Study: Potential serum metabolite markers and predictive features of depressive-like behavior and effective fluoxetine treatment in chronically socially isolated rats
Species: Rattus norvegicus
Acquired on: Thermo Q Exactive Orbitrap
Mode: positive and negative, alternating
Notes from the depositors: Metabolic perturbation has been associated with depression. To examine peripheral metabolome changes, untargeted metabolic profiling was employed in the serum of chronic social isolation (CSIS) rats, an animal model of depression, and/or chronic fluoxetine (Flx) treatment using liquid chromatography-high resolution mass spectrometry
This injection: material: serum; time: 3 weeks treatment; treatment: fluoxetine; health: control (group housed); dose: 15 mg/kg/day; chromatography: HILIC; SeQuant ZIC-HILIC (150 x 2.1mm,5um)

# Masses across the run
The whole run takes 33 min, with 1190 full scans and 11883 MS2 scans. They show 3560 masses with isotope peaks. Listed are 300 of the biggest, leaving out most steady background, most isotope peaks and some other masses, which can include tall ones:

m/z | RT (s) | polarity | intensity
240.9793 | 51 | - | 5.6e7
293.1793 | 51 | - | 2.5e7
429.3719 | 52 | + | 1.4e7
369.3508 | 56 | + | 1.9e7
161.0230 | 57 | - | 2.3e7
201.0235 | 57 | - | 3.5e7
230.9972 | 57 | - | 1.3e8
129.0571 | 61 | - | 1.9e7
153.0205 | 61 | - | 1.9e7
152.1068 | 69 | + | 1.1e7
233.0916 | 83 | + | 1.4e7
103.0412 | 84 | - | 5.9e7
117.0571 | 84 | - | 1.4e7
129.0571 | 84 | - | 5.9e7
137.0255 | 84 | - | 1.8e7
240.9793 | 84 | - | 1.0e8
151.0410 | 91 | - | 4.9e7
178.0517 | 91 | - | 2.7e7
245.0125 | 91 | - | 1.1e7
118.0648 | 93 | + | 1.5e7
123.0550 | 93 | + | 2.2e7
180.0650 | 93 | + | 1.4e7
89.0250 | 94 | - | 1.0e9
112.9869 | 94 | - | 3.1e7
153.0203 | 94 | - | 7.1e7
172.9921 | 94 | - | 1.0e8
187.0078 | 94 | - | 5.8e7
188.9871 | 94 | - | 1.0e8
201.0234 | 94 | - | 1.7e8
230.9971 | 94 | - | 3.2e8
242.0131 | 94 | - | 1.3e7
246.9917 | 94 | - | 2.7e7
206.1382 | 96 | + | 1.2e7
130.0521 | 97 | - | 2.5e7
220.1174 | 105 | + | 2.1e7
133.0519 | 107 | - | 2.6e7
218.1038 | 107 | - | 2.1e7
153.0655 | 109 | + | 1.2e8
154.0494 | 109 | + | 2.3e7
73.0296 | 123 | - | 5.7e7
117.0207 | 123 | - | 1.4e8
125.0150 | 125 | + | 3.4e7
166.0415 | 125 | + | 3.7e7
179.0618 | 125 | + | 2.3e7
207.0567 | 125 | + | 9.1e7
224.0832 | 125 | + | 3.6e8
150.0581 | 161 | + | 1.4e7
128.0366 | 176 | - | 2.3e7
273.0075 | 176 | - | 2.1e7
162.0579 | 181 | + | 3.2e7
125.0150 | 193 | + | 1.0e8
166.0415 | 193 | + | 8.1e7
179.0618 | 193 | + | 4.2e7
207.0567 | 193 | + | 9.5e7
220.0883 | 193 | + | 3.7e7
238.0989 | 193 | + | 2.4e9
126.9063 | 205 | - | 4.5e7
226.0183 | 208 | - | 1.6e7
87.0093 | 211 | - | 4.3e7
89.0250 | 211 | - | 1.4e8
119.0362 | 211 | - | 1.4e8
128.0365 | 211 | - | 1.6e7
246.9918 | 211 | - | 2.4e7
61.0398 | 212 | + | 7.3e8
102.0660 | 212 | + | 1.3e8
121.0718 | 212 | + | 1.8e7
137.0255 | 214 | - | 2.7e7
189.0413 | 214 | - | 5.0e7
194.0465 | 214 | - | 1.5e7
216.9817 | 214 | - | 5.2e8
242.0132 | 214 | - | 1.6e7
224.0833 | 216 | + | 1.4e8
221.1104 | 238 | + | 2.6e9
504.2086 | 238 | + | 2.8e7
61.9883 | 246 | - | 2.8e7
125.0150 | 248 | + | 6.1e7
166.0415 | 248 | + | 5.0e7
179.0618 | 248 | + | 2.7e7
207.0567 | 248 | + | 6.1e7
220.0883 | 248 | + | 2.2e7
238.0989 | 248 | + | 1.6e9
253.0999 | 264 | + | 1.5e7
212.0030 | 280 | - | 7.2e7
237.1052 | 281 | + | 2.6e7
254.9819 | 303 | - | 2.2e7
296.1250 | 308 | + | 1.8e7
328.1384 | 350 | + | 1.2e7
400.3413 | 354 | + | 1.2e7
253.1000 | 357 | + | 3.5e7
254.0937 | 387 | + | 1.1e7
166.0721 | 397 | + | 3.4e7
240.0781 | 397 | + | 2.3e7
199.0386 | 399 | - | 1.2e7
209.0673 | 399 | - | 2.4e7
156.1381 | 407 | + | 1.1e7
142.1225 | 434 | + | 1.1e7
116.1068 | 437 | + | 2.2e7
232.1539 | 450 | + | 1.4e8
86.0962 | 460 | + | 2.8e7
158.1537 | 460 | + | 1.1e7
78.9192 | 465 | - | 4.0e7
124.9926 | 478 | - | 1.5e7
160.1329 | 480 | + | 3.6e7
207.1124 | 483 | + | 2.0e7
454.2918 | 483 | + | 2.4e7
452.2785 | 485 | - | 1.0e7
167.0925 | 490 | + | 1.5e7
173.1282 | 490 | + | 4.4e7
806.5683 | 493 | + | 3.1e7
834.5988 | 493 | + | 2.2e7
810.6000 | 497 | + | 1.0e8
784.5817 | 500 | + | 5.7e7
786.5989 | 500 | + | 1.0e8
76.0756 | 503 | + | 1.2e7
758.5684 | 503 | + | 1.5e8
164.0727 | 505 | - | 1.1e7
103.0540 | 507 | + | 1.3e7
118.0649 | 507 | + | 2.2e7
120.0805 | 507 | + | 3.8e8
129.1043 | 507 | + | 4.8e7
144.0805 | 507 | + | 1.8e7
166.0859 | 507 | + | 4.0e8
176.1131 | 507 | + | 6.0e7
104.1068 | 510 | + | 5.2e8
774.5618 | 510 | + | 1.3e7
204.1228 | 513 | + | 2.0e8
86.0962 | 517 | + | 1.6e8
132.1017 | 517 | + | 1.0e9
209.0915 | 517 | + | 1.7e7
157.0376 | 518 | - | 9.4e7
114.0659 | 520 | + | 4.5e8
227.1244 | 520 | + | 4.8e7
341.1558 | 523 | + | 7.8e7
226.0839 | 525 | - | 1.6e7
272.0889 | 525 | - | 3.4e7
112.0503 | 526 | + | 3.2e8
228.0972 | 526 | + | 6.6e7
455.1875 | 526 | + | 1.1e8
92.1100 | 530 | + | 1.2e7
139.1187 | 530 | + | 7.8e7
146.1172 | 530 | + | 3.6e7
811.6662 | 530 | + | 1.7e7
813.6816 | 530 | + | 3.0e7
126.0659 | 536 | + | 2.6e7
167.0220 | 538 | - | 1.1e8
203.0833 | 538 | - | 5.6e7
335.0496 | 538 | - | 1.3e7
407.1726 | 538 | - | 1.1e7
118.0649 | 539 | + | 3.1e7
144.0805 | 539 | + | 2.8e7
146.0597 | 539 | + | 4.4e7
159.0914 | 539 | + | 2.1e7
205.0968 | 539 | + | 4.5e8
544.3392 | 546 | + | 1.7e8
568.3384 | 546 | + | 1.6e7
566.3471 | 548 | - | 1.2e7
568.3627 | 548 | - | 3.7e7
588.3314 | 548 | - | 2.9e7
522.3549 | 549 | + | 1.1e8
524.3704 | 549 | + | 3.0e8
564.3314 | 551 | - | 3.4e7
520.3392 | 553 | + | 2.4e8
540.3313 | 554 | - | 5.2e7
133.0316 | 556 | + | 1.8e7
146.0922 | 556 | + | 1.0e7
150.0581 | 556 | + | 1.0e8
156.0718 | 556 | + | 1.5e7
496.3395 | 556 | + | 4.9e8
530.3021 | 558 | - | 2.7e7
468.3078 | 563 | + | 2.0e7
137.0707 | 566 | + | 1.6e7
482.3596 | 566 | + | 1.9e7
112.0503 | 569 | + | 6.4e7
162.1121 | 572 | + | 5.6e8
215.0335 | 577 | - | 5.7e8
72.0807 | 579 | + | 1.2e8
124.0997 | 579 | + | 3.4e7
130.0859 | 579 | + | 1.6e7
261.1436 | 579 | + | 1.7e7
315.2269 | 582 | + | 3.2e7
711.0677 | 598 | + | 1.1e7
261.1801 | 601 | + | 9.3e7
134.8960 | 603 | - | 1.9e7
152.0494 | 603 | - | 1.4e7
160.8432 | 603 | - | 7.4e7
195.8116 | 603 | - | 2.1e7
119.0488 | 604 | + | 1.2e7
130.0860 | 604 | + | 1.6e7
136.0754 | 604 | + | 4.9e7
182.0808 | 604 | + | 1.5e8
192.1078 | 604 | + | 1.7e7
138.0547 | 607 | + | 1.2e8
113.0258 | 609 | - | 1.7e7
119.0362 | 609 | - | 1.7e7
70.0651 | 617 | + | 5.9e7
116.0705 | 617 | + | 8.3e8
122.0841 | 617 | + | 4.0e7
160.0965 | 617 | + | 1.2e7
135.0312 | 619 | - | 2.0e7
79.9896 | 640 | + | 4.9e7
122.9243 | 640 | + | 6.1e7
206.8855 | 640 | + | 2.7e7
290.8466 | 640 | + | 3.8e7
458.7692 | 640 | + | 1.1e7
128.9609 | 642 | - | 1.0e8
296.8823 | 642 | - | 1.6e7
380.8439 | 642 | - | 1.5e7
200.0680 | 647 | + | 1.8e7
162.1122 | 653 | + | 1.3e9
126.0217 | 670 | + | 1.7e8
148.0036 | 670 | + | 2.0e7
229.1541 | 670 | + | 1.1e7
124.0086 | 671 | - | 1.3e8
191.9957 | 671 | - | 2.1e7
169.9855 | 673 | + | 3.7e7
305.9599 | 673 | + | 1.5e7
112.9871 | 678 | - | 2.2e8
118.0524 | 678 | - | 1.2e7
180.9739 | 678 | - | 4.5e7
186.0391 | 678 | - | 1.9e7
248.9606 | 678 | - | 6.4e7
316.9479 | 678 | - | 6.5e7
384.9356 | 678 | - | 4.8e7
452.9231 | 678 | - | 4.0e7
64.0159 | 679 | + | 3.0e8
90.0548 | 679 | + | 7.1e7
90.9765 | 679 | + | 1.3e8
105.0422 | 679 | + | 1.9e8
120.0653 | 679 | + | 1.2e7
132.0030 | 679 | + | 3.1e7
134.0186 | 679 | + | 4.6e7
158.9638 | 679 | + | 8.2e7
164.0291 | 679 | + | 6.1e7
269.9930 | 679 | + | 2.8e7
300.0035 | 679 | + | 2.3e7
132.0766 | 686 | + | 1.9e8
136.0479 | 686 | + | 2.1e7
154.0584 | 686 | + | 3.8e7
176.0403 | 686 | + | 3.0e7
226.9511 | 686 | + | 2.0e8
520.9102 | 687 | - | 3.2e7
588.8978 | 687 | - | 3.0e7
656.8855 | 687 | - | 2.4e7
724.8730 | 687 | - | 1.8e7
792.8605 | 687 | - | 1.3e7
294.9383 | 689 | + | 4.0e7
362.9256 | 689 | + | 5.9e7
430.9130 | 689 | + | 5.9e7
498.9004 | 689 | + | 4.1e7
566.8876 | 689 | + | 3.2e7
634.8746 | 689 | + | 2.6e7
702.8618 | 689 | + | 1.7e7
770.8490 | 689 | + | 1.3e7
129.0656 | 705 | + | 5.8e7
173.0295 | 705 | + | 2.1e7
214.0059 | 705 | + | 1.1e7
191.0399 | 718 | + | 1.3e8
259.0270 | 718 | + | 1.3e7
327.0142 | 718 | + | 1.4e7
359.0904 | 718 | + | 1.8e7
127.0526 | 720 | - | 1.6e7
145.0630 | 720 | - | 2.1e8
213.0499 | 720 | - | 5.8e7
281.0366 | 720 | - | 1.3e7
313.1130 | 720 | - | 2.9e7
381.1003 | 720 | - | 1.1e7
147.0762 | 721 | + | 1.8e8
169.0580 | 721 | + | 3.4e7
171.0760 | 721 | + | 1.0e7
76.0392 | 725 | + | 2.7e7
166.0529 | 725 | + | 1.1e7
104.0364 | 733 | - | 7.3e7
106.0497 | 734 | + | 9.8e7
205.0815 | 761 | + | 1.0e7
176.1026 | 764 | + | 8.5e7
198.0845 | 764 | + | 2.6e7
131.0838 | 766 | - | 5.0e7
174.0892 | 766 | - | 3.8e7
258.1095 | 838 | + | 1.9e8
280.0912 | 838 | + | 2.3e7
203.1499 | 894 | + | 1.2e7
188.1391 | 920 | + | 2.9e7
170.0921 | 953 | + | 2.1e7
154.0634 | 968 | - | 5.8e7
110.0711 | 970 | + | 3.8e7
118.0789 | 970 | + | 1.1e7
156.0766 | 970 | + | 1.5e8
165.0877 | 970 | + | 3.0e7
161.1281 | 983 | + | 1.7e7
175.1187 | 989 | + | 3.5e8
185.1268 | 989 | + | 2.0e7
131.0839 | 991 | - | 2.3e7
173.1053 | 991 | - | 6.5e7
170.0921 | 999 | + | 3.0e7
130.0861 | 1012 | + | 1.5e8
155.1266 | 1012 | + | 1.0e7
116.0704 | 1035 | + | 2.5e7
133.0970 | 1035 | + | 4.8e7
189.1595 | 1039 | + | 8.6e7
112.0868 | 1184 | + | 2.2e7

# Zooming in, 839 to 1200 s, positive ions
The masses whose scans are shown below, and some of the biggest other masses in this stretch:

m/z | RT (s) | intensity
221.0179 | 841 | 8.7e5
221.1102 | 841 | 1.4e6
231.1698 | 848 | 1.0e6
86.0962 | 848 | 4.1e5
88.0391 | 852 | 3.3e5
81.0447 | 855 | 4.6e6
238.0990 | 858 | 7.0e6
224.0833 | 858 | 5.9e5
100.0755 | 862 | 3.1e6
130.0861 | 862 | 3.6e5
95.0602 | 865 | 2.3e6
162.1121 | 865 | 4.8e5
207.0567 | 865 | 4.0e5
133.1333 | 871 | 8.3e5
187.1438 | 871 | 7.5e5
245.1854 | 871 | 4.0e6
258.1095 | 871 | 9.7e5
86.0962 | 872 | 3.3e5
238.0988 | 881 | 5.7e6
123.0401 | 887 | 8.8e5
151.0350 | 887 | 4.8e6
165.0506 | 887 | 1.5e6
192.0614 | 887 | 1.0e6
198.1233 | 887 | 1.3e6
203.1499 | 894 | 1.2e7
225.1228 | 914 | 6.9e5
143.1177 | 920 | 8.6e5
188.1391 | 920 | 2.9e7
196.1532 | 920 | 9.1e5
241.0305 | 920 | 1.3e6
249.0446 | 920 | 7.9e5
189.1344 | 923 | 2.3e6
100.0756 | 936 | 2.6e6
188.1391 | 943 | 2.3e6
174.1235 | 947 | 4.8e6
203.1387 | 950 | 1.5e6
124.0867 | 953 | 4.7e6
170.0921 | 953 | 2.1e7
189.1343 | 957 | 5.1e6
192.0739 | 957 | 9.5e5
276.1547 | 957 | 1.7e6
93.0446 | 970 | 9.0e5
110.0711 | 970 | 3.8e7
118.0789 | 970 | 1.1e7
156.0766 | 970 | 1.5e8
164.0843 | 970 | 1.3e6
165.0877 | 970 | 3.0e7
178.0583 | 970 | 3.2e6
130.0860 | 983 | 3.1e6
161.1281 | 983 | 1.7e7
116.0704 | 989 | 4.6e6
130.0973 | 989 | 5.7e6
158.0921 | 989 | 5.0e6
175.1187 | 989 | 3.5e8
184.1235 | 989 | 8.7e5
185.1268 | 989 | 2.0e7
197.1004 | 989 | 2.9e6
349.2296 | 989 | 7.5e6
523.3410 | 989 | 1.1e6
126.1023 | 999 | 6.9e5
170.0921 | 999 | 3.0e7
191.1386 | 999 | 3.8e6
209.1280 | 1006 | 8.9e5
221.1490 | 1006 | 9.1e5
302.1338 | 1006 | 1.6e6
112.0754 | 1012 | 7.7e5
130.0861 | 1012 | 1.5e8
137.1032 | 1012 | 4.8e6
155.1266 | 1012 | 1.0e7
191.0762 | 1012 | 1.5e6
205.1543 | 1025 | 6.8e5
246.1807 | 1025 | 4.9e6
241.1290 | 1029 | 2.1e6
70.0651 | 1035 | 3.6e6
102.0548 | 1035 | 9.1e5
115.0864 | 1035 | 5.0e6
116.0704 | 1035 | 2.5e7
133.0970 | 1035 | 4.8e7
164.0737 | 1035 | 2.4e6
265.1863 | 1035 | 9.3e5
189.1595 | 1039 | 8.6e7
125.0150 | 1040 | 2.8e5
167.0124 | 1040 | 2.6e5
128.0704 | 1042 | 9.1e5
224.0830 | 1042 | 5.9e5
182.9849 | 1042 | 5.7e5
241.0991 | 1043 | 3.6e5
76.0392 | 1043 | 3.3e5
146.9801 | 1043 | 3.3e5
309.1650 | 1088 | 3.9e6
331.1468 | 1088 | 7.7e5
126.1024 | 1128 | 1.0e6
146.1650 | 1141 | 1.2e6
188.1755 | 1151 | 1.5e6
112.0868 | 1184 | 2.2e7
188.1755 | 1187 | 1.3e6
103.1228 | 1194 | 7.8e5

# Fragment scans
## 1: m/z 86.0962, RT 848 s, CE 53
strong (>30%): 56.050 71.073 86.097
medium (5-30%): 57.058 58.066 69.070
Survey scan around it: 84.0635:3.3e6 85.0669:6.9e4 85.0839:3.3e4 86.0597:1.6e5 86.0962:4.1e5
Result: Composition C5H12N+; not identified further. (p = 1.00).
Peaks: 86.097 precursor | 69.070 C5H9+ (loss of NH3) | 58.066 C3H8N+ (loss of C2H4) | 56.050 C3H6N+ (loss of C2H6)

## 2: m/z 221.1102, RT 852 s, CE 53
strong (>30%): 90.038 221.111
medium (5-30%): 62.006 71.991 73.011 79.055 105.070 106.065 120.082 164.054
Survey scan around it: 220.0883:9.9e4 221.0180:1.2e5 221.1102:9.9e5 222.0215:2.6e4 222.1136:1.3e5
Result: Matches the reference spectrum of Xylazine. Formula C12H16N2S, ion [M+H]+, structure Cc1cccc(C)c1NC1=NCCCS1.
Peaks: 221.111 precursor | 164.054 C9H10NS+ (loss of C3H7N) | 120.082 C8H10N+ (*Nc1c(C)cccc1C) | 106.065 C7H8N+ | 105.070 C8H9+ (*c1c(C)cccc1C) | 90.038 C3H8NS+ | 73.011 C3H5S+ | 71.991 C2H2NS+ | 62.006 CH4NS+

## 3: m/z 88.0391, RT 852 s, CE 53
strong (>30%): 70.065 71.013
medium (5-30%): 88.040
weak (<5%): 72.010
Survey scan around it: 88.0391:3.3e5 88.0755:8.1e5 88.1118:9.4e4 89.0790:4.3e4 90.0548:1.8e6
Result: Composition C3H6NO2+; not identified further. (p = 1.00).
Peaks: 88.040 precursor | 71.013 C3H3O2+ (loss of NH3)

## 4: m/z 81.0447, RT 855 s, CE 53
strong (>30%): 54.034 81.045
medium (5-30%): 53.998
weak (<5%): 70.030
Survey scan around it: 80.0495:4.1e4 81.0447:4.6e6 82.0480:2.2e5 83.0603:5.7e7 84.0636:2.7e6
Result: Composition C4H5N2+; not identified further. (p = 0.99).
Structure candidates for C4H4N2 [M+H]+, most likely first: 0.07 Pyrimidine, c1cncnc1 | 0.07 Pyrazine, c1cnccn1 | 0.86 other
Peaks: 81.045 precursor | 54.034 C3H4N+ (loss of HCN)

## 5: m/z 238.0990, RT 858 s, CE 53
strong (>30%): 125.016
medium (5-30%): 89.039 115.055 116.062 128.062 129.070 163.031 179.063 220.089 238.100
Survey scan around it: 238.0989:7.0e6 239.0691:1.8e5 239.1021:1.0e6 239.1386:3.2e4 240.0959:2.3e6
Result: [M+H]+ of Ketamine (C13H16ClNO); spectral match. c1cccc(C2(NC)CCCCC2=O)c1Cl.
Peaks: 238.100 precursor | 163.031 C10H8Cl+ (loss of C3H9NO) | 129.070 C10H9+ | 128.062 C10H8+• | 125.016 C7H6Cl+ chlorobenzyl | 115.055 C9H7+ | 89.039 C7H5+

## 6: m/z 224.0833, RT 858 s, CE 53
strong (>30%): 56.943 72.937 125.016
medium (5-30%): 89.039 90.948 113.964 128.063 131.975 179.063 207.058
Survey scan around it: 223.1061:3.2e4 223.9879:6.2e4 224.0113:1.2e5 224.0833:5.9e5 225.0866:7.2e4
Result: Composition C12H15ClNO+; not identified further. (p = 1.00). Likely class: Benzene and substituted derivatives.
Peaks: 207.058 C12H12ClO+ (loss of NH3) | 179.063 C11H12Cl+ (loss of CH3NO) | 125.016 C7H6Cl+ (loss of C5H9NO) | 89.039 C7H5+

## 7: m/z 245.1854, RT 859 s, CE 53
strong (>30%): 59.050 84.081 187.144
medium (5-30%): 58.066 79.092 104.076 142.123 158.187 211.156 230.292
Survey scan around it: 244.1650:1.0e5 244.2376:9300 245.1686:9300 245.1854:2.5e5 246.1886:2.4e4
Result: Composition C12H25N2O3+; not identified further. (p = 0.98).
Peaks: 187.144 C9H19N2O2+ (loss of C3H6O) | 142.123 C8H16NO+ | 84.081 C5H10N+ | 59.050 C3H7O+ | 58.066 C3H8N+

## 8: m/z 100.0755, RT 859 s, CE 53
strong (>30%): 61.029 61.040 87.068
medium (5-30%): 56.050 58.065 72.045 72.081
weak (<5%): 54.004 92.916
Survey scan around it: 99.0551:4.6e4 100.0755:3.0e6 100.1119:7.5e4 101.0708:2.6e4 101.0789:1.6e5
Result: Composition C5H10NO+; not identified further. Much of the strong signal is not assigned to this ion.

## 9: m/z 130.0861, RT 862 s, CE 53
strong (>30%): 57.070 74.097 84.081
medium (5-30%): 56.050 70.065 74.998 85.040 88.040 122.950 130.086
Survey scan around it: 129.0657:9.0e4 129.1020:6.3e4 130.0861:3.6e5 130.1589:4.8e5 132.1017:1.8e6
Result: C6H12NO2+; most likely C6H11NO2 as [M+H]+. No structure assigned. (p = 0.95). Likely class: Carboxylic acids and derivatives.
Structure candidates for C6H11NO2 [M+H]+, most likely first: 0.16 Pipecolic acid, O=C(O)C1CCCCN1 | 0.04 2-iminohexanoic acid, CCCCC(=N)C(=O)O | 0.80 other
Peaks: 130.086 precursor | 88.040 C3H6NO2+ (loss of C3H6) | 84.081 C5H10N+ (loss of CH2O2) | 74.097 C4H12N+ (loss of C2O2) | 70.065 C4H8N+ (loss of C2H4O2) | 57.070 C4H9+ (loss of C2H3NO2) | 56.050 C3H6N+ (loss of C3H6O2)

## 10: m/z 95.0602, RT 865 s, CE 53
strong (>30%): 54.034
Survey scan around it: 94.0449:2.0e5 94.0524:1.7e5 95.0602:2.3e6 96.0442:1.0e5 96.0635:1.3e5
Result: Composition C5H7N2+; not identified further. (p = 0.97).
Peaks: 54.034 C3H4N+ (loss of C2H3N)

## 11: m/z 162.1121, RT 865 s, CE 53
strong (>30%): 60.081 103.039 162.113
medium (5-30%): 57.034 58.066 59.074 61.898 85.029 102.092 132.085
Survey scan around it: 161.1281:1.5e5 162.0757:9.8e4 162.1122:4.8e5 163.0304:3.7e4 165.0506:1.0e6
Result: Composition C7H16NO3+; not identified further. (p = 1.00). Likely class: Organonitrogen compounds.
Peaks: 162.113 precursor | 103.039 C4H7O3+ (loss of C3H9N) | 102.092 C5H12NO+ (loss of C2H4O2) | 85.029 C4H5O2+ | 60.081 C3H10N+ | 58.066 C3H8N+ | 57.034 C3H5O+

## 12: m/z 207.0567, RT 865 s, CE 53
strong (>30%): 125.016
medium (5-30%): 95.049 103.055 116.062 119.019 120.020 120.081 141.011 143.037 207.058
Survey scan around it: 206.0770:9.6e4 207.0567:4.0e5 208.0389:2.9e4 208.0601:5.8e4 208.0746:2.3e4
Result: Level 4: C12H12ClO+.
Peaks: 207.058 precursor | 141.011 C7H6ClO+ (loss of C5H6) | 125.016 C7H6Cl+ (loss of C5H6O) | 116.062 C9H8+• | 103.055 C8H7+ | 95.049 C6H7O+

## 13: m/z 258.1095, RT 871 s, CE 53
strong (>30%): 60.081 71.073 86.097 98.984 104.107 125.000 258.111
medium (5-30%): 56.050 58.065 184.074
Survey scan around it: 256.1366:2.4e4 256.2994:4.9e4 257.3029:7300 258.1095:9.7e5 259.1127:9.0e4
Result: [M]+ of Glycero-3-phosphocholine (C8H21NO6P); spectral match. C[N+](C)(C)CCOP(=O)(O)OCC(O)CO Stereochemistry is not determined.
Peaks: 258.111 precursor | 184.074 C5H15NO4P+ (loss of C3H6O2) | 125.000 C2H6O4P+ | 104.107 C5H14NO+ | 98.984 H4O4P+ | 86.097 C5H12N+ | 60.081 C3H10N+ | 58.065 C3H8N+ | 56.050 C3H6N+

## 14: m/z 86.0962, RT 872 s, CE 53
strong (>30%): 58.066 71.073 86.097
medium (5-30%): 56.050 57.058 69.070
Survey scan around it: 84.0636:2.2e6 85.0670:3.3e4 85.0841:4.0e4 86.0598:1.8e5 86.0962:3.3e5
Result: Composition C5H12N+; not identified further. (p = 1.00).
Peaks: 86.097 precursor | 69.070 C5H9+ (loss of NH3) | 58.066 C3H8N+ (loss of C2H4) | 56.050 C3H6N+ (loss of C2H6)

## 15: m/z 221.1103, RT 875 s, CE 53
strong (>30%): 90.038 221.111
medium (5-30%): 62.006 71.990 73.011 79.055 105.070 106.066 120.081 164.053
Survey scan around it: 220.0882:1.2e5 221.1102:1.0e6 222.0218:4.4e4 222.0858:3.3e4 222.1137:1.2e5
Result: Putatively Xylazine (C12H16N2S, [M+H]+): Cc1cccc(C)c1NC1=NCCCS1.
Peaks: 221.111 precursor | 164.053 C9H10NS+ (loss of C3H7N) | 120.081 C8H10N+ (*Nc1c(C)cccc1C) | 106.066 C7H8N+ | 105.070 C8H9+ (*c1c(C)cccc1C) | 90.038 C3H8NS+ | 79.055 C6H7+ | 73.011 C3H5S+ | 71.990 C2H2NS+ | 62.006 CH4NS+

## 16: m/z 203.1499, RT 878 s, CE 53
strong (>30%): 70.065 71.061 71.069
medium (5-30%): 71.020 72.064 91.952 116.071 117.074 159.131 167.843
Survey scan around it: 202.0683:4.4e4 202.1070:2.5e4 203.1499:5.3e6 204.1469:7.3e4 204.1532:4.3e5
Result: C8H19N4O2+; most likely C8H18N4O2 as [M+H]+. No structure assigned. (p = 0.96). Likely class: Carboxylic acids and derivatives.
Structure candidates for C8H18N4O2 [M+H]+, most likely first: 0.38 Symmetric dimethylarginine, CN=C(NC)NCCCC(N)C(=O)O | 0.05 C[N+](C)=C(N)NCCCC(N)C(=O)[O-] | 0.57 other
Peaks: 116.071 C5H10NO2+ (loss of C3H9N3) | 71.061 C3H7N2+ | 70.065 C4H8N+

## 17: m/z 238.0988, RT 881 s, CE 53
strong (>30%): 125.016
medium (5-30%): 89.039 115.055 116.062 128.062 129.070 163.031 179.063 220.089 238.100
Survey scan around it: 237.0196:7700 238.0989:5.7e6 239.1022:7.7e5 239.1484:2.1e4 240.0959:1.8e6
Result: Ketamine, C13H16ClNO, [M+H]+, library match (level 2). SMILES CNC1(c2ccccc2Cl)CCCCC1=O A positional isomer or stereoisomer could give the same spectrum. Belongs to Benzenoids / Benzene and substituted derivatives.
Peaks: 238.100 precursor | 163.031 C10H8Cl+ (loss of C3H9NO) | 129.070 C10H9+ | 128.062 C10H8+• | 125.016 C7H6Cl+ chlorobenzyl | 115.055 C9H7+ | 89.039 C7H5+

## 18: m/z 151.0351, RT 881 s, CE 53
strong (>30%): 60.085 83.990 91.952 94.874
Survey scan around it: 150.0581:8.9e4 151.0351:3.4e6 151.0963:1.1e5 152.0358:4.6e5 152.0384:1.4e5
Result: Reads as magnesium adduct ion (MgC5H7N2O2+). This scan alone may not settle the call. (p = 0.79)

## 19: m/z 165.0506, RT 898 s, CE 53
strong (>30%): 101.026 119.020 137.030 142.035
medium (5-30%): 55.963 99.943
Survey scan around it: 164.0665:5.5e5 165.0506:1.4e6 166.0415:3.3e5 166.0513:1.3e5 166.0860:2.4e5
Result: Reads as magnesium adduct ion (MgC6H9N2O2+). This scan alone may not settle the call. (p = 0.79)

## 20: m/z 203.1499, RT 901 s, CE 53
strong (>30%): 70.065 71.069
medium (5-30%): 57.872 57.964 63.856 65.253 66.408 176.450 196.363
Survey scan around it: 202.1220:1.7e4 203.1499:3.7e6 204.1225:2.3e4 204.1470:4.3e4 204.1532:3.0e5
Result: C8H19N4O2+; most likely C8H18N4O2 as [M+H]+. No structure assigned. Much of the strong signal is not assigned to this ion.

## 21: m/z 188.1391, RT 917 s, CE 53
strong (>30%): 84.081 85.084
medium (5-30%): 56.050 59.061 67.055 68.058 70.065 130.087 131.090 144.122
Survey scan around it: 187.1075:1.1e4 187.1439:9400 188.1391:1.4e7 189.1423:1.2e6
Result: Composition C8H18N3O2+; not identified further. Much of the strong signal is not assigned to this ion.

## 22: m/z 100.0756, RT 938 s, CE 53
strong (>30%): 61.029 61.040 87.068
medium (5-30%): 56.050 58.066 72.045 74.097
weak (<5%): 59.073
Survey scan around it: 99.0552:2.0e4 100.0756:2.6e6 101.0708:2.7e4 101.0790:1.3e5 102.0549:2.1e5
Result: Composition C5H10NO+; not identified further. Much of the strong signal is not assigned to this ion.

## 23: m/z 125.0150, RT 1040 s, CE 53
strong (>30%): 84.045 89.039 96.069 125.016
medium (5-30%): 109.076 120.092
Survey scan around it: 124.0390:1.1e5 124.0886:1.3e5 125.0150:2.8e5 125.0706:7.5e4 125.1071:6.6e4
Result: Composition C7H6Cl+; not identified further. May be an in-source fragment.

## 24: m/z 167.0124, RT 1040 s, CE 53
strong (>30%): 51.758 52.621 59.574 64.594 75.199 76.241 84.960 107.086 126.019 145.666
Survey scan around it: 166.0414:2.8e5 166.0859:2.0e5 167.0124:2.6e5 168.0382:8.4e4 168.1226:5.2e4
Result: Reads as inorganic or metal-containing ion. This scan alone may not settle the call. (p = 0.78)

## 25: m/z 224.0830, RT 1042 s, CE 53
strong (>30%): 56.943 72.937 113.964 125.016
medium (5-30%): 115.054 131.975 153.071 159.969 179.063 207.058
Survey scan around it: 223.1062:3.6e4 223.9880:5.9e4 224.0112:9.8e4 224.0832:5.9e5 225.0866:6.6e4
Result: Composition C12H15ClNO+; not identified further. Much of the strong signal is not assigned to this ion.

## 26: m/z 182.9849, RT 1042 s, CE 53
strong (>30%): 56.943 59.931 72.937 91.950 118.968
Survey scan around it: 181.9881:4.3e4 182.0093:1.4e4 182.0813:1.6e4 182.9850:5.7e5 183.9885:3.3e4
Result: Reads as inorganic or metal-containing ion. (p = 0.80)

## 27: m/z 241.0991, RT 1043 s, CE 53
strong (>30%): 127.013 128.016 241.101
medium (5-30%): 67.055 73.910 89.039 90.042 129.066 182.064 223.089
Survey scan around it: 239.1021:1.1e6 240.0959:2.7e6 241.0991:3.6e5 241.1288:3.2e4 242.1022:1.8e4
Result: Mass differences fit H2O to 223.089.

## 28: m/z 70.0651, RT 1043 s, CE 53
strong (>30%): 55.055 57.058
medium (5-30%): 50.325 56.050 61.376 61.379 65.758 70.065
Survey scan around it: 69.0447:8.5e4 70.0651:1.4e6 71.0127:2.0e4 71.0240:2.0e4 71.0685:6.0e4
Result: Tentative composition C4H8N+.

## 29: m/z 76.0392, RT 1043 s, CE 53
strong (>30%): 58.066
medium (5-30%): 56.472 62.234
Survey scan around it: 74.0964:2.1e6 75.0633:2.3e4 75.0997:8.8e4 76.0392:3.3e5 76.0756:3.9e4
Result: Tentative composition C2H6NO2+. This scan alone may not settle the call. Much of the strong signal is not assigned to this ion.

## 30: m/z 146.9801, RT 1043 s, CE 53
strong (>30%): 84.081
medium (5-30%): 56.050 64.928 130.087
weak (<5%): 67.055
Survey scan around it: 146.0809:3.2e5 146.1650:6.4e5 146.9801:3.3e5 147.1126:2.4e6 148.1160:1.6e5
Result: No confident match or formula. The spectrum may be mixed.

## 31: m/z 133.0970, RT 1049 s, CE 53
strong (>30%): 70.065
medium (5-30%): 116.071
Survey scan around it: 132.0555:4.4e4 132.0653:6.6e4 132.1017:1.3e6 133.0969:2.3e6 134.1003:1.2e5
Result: Composition C5H13N2O2+; not identified further. (p = 1.00). Likely class: Carboxylic acids and derivatives.
Peaks: 116.071 C5H10NO2+ (loss of NH3) | 70.065 C4H8N+ (loss of CH5NO2)

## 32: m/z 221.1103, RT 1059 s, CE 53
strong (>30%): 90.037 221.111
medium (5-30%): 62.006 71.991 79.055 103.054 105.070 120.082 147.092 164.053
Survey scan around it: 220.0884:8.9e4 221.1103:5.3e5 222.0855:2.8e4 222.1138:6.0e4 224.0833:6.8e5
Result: Tentative: Xylazine (C12H16N2S, [M+H]+), c1(C)cccc(C)c1NC1=NCCCS1, or a close isomer. (Benzenoids / Benzene and substituted derivatives).
Peaks: 221.111 precursor | 164.053 C9H10NS+ (loss of C3H7N) | 147.092 C9H11N2+ (loss of C3H6S) | 120.082 C8H10N+ | 105.070 C8H9+ | 103.054 C8H7+ | 90.037 C3H8NS+ | 71.991 C2H2NS+ | 62.006 CH4NS+

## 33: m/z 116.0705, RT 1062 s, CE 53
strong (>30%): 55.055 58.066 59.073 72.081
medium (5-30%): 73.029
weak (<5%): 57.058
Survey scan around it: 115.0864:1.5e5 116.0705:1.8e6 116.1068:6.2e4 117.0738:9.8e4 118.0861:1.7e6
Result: This mass peaks at the same time as that of scan 31, and the two masses fit one molecule, C5H12N2O2, as [M+H]+ there and [M+H-NH3]+ here. The ion is then C5H10NO2+.
Peaks: 73.029 C3H5O2+ (loss of C2H5N) | 72.081 C4H10N+ (loss of CO2) | 58.066 C3H8N+ (loss of C2H2O2) | 55.055 C4H7+ (loss of CH3NO2)

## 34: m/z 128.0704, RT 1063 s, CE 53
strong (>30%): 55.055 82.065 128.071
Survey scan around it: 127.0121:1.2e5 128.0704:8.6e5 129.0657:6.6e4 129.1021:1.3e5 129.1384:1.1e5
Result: Composition C6H10NO2+; not identified further. (p = 0.97).
Structure candidates for C6H9NO2 [M+H]+, most likely first: 0.13 2,3,4,5-tetrahydropyridine-2-carboxylic acid, O=C(O)C1CCCC=N1 | 0.08 4-Methylene-proline, C=C1CNC(C(=O)O)C1 | 0.05 3-azabicyclo[3.1.0]hexane-2-carboxylic acid, O=C(O)C1NCC2CC21 | 0.74 other
Peaks: 128.071 precursor | 82.065 C5H8N+ (loss of CH2O2) | 55.055 C4H7+ (loss of C2H3NO2)

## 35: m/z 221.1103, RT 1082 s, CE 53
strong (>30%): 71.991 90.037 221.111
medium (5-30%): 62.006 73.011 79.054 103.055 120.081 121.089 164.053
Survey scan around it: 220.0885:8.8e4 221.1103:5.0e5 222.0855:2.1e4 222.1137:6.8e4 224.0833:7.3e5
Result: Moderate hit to Xylazine, Cc1cccc(C)c1NC1=NCCCS1; C12H16N2S as [M+H]+. The formula is firmer than the structure.
Peaks: 221.111 precursor | 164.053 C9H10NS+ (loss of C3H7N) | 121.089 C8H11N+• | 120.081 C8H10N+ | 103.055 C8H7+ | 90.037 C3H8NS+ | 73.011 C3H5S+ | 71.991 C2H2NS+ | 62.006 CH4NS+

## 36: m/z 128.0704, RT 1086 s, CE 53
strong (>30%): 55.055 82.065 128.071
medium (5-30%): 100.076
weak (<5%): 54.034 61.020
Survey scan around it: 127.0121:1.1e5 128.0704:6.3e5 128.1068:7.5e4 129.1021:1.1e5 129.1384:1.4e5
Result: Composition C6H10NO2+; not identified further. (p = 1.00).
Peaks: 128.071 precursor | 100.076 C5H10NO+ (loss of CO) | 82.065 C5H8N+ (loss of CH2O2) | 55.055 C4H7+ (loss of C2H3NO2) | 54.034 C3H4N+ (loss of C3H6O2)

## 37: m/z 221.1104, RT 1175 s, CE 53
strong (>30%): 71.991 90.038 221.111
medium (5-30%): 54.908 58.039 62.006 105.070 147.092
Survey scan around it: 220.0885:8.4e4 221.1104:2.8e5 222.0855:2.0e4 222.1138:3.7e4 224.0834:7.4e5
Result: [M+H]+ of C12H16N2S; best candidate, uncertain: Xylazine, Cc1cccc(C)c1NC1=NCCCS1. (p = 0.61). Likely class: Benzene and substituted derivatives.
Structure candidates for C12H16N2S [M+H]+, most likely first: 0.61 Xylazine, Cc1cccc(C)c1NC1=NCCCS1 | 0.39 other
Peaks: 221.111 precursor | 147.092 C9H11N2+ (loss of C3H6S) | 105.070 C8H9+ | 90.038 C3H8NS+ | 71.991 C2H2NS+ | 62.006 CH4NS+

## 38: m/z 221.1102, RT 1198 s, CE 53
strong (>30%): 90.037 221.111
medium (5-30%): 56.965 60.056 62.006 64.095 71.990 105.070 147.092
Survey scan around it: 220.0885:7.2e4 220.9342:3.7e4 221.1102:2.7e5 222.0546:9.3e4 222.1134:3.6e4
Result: [M+H]+ of C12H16N2S; best candidate, uncertain: Xylazine, Cc1cccc(C)c1NC1=NCCCS1. (p = 0.64). Likely class: Benzene and substituted derivatives.
Structure candidates for C12H16N2S [M+H]+, most likely first: 0.64 Xylazine, Cc1cccc(C)c1NC1=NCCCS1 | 0.36 other
Peaks: 221.111 precursor | 147.092 C9H11N2+ (loss of C3H6S) | 105.070 C8H9+ | 90.037 C3H8NS+ | 71.990 C2H2NS+ | 62.006 CH4NS+

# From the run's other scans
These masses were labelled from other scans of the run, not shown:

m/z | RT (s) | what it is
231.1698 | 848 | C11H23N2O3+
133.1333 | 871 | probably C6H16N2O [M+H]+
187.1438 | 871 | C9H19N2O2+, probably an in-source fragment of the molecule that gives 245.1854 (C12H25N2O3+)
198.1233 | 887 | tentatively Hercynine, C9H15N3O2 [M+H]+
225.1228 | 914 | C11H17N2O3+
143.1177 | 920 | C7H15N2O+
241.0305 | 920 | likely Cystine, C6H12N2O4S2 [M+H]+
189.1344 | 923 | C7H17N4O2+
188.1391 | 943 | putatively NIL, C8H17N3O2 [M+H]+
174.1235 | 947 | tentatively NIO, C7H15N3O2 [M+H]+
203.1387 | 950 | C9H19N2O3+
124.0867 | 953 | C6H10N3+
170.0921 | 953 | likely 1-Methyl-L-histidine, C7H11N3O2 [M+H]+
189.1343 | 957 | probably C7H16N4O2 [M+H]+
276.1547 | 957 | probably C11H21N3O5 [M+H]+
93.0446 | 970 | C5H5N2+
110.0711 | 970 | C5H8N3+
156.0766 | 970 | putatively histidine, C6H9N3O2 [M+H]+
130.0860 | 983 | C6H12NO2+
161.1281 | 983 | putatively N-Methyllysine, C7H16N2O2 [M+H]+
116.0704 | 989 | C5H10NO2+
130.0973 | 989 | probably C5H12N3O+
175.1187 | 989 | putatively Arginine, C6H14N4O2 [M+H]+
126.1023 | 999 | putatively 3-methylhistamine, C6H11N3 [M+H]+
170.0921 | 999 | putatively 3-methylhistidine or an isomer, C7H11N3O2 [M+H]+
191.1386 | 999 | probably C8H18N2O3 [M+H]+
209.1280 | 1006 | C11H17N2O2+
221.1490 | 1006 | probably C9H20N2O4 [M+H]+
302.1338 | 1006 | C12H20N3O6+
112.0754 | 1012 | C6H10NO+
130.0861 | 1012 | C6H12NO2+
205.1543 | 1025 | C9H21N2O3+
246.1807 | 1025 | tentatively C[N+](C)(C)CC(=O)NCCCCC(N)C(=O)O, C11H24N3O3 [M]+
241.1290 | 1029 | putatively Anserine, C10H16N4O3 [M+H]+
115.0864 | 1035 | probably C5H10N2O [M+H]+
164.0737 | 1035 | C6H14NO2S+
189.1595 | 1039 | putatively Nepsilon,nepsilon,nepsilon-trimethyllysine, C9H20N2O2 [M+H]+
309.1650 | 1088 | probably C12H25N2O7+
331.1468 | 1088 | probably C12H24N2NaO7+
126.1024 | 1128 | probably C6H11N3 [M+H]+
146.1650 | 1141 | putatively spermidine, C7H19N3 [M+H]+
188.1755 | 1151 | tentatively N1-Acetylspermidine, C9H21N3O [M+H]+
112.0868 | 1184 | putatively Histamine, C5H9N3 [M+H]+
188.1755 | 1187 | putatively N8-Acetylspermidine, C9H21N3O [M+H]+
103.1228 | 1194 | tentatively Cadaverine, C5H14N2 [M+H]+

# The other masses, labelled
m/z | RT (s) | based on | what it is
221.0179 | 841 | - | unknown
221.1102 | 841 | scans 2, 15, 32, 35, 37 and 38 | putatively Xylazine, C12H16N2S [M+H]+
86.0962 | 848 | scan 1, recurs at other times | C5H12N+ (perhaps background, or a peak's tail)
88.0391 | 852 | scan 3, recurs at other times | C3H6NO2+ (perhaps background, or a peak's tail)
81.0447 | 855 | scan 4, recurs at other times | C4H5N2+ (perhaps background, or a peak's tail)
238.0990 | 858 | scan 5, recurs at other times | putatively Ketamine, C13H16ClNO [M+H]+ (perhaps background, or a peak's tail)
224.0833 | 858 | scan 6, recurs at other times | C12H15ClNO+ (perhaps background, or a peak's tail)
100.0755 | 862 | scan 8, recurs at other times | probably C5H10NO+ (the spectrum may be mixed) (perhaps background, or a peak's tail)
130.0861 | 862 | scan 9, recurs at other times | probably C6H11NO2 [M+H]+ (perhaps background, or a peak's tail)
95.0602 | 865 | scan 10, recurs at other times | C5H7N2+ (perhaps background, or a peak's tail)
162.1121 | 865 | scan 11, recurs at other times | C7H16NO3+ (perhaps background, or a peak's tail)
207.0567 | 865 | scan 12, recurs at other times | C12H12ClO+ (perhaps background, or a peak's tail)
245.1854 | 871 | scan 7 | C12H25N2O3+
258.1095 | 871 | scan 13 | putatively Glycero-3-phosphocholine, C8H21NO6P [M]+
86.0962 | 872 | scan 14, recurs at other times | C5H12N+ (perhaps background, or a peak's tail)
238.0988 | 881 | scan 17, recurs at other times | putatively Ketamine, C13H16ClNO [M+H]+ (perhaps background, or a peak's tail)
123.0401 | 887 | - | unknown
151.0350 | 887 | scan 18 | probably a magnesium adduct ion
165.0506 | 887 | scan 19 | probably a magnesium adduct ion
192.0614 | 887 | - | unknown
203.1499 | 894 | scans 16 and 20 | probably C8H18N4O2 [M+H]+
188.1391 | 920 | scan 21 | probably C8H18N3O2+ (the spectrum may be mixed)
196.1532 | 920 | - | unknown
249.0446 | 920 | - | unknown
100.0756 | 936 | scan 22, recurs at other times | probably C5H10NO+ (the spectrum may be mixed) (perhaps background, or a peak's tail)
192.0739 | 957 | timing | probably [M+Na]+ of the molecule that gives 170.0921 (likely 1-Methyl-L-histidine)
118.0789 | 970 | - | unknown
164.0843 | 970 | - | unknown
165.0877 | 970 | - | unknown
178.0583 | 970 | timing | probably [M+Na]+ of the molecule that gives 156.0766 (putatively histidine)
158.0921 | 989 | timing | probably [M+H-NH3]+ of the molecule that gives 175.1187 (putatively Arginine)
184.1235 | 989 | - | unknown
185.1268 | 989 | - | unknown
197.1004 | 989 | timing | probably [M+Na]+ of the molecule that gives 175.1187 (putatively Arginine)
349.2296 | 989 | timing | probably [2M+H]+ of the molecule that gives 175.1187 (putatively Arginine)
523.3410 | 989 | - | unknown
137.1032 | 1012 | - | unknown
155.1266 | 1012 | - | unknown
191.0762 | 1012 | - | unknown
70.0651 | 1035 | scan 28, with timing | C4H8N+, probably an in-source fragment of the molecule that gives 133.0970 (C5H12N2O2)
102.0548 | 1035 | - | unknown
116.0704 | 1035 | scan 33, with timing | probably [M+H-NH3]+ of the molecule that gives 133.0970 (C5H12N2O2)
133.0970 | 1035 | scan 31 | C5H13N2O2+, which with 265.1863, 116.0704 and 70.0651 fits [M+H]+ of C5H12N2O2
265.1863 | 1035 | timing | probably [2M+H]+ of the molecule that gives 133.0970 (C5H12N2O2)
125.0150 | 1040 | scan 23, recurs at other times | probably C7H6Cl+ (perhaps background, or a peak's tail)
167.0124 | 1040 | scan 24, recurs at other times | probably an inorganic or metal-containing ion (perhaps background, or a peak's tail)
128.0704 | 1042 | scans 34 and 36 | C6H10NO2+
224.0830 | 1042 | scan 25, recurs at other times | probably C12H15ClNO+ (the spectrum may be mixed) (perhaps background, or a peak's tail)
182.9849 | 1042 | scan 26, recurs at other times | probably an inorganic or metal-containing ion (perhaps background, or a peak's tail)
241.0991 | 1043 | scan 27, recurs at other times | unknown (perhaps background, or a peak's tail)
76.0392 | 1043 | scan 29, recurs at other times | tentatively C2H6NO2+ (the spectrum may be mixed) (perhaps background, or a peak's tail)
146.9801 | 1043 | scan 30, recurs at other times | unknown (perhaps background, or a peak's tail)

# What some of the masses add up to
- At 953 s, 2 masses probably come from one molecule, likely 1-Methyl-L-histidine (C7H11N3O2): 170.0921 [M+H]+ and 192.0739 [M+Na]+.
- At 970 s, 2 masses probably come from one molecule, putatively histidine (C6H9N3O2): 156.0766 [M+H]+ and 178.0583 [M+Na]+.
- At 989 s, 4 masses probably come from one molecule, putatively Arginine (C6H14N4O2): 175.1187 [M+H]+, 197.1004 [M+Na]+, 349.2296 [2M+H]+ and 158.0921 [M+H-NH3]+.
- At 1035 s, 4 masses probably come from one molecule, C5H12N2O2: 133.0970 [M+H]+, 265.1863 [2M+H]+, 116.0704 [M+H-NH3]+ and 70.0651 fragment.